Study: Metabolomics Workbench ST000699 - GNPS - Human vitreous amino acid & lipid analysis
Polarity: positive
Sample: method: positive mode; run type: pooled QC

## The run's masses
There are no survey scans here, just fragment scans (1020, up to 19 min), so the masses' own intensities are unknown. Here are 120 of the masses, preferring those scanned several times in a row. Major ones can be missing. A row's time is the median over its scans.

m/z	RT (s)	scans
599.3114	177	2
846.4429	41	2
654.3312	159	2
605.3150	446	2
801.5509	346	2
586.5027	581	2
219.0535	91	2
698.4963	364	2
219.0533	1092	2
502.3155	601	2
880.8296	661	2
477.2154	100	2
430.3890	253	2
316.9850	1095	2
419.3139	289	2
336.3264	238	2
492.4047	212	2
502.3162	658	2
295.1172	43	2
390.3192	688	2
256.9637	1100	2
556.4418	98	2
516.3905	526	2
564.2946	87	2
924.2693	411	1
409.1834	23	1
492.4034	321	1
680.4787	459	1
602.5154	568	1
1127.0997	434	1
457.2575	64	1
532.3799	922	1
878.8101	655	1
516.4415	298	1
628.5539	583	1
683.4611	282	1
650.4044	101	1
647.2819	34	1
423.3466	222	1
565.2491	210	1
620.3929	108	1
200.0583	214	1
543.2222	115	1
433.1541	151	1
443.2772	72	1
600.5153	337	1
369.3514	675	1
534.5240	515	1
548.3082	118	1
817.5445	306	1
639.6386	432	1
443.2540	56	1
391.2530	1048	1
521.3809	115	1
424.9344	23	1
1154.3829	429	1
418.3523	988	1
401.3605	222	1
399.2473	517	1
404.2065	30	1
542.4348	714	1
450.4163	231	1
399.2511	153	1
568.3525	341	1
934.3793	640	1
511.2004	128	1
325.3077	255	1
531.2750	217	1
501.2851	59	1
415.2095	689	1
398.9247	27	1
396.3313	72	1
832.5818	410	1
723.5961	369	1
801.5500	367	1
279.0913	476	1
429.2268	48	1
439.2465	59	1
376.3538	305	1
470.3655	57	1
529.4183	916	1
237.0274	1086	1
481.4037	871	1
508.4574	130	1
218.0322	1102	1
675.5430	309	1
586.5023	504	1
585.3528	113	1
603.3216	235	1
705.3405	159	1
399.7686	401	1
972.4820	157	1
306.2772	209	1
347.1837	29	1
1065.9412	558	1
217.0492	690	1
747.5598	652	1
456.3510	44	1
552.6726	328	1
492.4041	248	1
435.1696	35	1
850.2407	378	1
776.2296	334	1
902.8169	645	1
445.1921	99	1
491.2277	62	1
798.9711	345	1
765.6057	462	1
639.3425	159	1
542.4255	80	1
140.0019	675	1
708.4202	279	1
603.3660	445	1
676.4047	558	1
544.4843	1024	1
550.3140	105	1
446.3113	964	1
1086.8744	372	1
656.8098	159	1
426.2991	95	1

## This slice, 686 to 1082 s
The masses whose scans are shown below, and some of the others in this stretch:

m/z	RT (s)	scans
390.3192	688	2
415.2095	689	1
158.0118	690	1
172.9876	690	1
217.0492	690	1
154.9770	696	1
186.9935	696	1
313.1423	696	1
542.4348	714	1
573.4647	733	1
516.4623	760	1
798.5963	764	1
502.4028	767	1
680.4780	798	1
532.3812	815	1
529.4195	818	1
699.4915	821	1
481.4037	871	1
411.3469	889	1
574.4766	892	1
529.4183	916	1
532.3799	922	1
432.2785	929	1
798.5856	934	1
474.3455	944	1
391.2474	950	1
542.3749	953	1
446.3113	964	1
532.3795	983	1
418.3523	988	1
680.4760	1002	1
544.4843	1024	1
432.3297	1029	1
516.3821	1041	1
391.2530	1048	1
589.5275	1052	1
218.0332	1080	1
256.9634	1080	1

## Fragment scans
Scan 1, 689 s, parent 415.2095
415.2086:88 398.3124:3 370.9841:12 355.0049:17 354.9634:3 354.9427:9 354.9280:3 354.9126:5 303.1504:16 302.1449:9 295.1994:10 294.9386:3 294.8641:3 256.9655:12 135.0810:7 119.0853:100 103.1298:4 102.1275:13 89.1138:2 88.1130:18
Tentative composition C22H32NaO6+. Estimated probability 0.62.
Assigned peaks: m/z 415.2086 C22H32NaO6+ precursor; m/z 135.0810 C9H11O+; m/z 119.0853 C9H11+

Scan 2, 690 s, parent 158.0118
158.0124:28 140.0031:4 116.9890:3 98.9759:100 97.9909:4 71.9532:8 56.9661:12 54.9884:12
Likely inorganic or metal-containing ion. Estimated probability 0.80.

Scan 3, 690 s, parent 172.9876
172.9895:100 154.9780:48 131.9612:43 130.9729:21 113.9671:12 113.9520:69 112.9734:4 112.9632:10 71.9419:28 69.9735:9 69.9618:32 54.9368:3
Likely inorganic or metal-containing ion. Estimated probability 0.80.

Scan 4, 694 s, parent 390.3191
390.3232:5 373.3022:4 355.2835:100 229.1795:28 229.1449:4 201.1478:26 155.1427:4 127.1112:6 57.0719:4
Tentative composition C21H44NO5+.
Assigned peaks: m/z 390.3232 C21H44NO5+ precursor; m/z 355.2835 C21H39O4+; m/z 229.1795 C13H25O3+; m/z 201.1478 C11H21O3+; m/z 155.1427 C10H19O+; m/z 127.1112 C8H15O+

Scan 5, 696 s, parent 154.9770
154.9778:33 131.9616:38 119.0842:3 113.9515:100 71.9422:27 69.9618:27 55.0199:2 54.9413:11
Likely inorganic or metal-containing ion. Estimated probability 0.80.

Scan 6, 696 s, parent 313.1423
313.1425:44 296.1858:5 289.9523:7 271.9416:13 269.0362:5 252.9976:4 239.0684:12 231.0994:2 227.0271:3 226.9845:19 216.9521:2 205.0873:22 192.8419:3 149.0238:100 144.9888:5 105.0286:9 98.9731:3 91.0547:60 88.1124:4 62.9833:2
[M+H]+ of C19H20O4; probably Benzyl butyl phthalate, CCCCOC(=O)c1ccccc1C(=O)OCc1ccccc1 or a near isomer. A better scan would help confirm this. Estimated probability 0.81.
Assigned peaks: m/z 313.1425 C19H21O4+ precursor; m/z 205.0873 C12H13O3+; m/z 149.0238 C8H5O3+; m/z 91.0547 C7H7+

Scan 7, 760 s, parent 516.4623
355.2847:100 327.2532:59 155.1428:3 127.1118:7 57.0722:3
The ion is C30H62NO5+. Some main peaks are unassigned, so the spectrum may be mixed.

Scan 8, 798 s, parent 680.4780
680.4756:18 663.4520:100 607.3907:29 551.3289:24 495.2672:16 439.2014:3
[M+NH4]+ of C42H63O4P; probably Tris(2,4-di-tert-butylphenyl)phosphate, CC(C)(C)c1ccc(OP(=O)(Oc2ccc(C(C)(C)C)cc2C(C)(C)C)Oc2ccc(C(C)(C)C)cc2C(C)(C)C)c(C(C)(C)C)c1 or a near isomer. Estimated probability 0.78. Class: Organic phosphoric acids and derivatives.
Chance of each structure for C42H63O4P [M+NH4]+: Tris(2,4-di-tert-butylphenyl)phosphate, CC(C)(C)c1ccc(OP(=O)(Oc2ccc(C(C)(C)C)cc2C(C)(C)C)Oc2ccc(C(C)(C)C)cc2C(C)(C)C)c(C(C)(C)C)c1 0.36; tris(3,5-ditert-butylphenyl) phosphate, CC(C)(C)c1cc(OP(=O)(Oc2cc(C(C)(C)C)cc(C(C)(C)C)c2)Oc2cc(C(C)(C)C)cc(C(C)(C)C)c2)cc(C(C)(C)C)c1 0.04; none of these 0.60
Assigned peaks: m/z 680.4756 C42H67NO4P+ precursor; m/z 663.4520 C42H64O4P+; m/z 607.3907 C38H56O4P+; m/z 551.3289 C34H48O4P+; m/z 495.2672 C30H40O4P+

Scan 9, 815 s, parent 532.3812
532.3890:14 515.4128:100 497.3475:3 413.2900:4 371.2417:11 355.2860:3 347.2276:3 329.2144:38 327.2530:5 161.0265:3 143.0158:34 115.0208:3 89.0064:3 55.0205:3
Tentative composition C28H54NO8+. Some main peaks are unassigned, so the spectrum may be mixed.

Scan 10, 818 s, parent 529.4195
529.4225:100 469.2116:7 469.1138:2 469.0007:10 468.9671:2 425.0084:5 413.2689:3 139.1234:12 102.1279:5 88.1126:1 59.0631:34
Small ions: 139.1234 C8H15N2+, 102.1279 C6H16N+. No confident formula. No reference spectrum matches.

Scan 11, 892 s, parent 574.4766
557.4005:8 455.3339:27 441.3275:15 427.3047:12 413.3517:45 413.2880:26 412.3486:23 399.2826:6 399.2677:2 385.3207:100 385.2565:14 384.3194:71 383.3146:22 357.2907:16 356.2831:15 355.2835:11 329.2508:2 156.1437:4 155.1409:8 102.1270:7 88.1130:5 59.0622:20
Small ions: 102.1270 C6H16N+, 88.1130 C5H14N+. No confident formula. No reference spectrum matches.

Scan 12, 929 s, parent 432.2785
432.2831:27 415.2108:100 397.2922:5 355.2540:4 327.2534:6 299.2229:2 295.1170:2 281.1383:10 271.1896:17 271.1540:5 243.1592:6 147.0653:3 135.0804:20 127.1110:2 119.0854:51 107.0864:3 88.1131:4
Tentative composition C18H42NO10+. This spectrum alone may not be enough to confirm it.

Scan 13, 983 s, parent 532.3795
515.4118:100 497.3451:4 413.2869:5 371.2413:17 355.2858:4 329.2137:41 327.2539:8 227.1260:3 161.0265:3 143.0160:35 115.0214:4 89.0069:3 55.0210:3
Tentative composition C28H54NO8+. Some main peaks are unassigned, so the spectrum may be mixed.

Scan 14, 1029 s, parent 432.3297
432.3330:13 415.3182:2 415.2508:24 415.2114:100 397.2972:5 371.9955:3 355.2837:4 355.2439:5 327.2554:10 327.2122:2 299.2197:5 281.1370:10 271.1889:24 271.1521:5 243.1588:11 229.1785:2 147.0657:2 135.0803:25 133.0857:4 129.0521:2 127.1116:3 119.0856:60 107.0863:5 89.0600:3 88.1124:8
Small ions: 119.0856 C9H11+, 107.0863 C8H11+, 88.1124 C5H14N+. No confident formula. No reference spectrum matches.

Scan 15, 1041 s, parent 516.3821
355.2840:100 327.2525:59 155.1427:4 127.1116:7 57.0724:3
Candidate ion formulas, none certain: C28H55NO5P+ 0.13. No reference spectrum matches.

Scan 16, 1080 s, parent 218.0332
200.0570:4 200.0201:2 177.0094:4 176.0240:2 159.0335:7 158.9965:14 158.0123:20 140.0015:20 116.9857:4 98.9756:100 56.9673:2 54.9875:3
Likely calcium adduct ion: CaC6H12NO5+. Estimated probability 0.62.

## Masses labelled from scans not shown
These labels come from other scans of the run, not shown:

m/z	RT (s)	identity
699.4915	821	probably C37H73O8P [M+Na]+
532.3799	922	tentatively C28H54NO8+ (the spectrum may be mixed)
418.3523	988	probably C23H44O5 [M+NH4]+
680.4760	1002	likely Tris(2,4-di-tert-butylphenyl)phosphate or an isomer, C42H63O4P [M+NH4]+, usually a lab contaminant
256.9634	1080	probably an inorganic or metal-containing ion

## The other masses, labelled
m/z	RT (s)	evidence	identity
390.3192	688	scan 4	tentatively C21H44NO5+
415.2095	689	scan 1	tentatively C22H32NaO6+
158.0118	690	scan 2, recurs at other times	probably an inorganic or metal-containing ion (perhaps background, or a peak's tail)
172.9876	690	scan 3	probably an inorganic or metal-containing ion
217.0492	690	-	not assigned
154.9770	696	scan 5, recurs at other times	probably an inorganic or metal-containing ion (perhaps background, or a peak's tail)
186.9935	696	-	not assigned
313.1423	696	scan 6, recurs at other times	likely Benzyl butyl phthalate or an isomer, C19H20O4 [M+H]+, usually a lab contaminant (perhaps background, or a peak's tail)
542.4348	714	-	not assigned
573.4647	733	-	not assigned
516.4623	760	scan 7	probably C30H62NO5+ (the spectrum may be mixed)
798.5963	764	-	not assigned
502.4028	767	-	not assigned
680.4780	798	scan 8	likely Tris(2,4-di-tert-butylphenyl)phosphate or an isomer, C42H63O4P [M+NH4]+, usually a lab contaminant
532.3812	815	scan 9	tentatively C28H54NO8+ (the spectrum may be mixed)
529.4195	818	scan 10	not assigned
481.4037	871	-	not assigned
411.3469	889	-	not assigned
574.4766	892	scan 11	not assigned
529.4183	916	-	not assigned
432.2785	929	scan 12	tentatively C18H42NO10+
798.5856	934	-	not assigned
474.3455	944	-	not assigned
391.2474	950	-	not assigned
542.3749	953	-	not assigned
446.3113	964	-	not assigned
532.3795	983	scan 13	tentatively C28H54NO8+ (the spectrum may be mixed)
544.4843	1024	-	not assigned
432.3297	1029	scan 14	not assigned
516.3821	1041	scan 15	not assigned
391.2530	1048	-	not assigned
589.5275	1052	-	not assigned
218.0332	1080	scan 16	probably a calcium adduct ion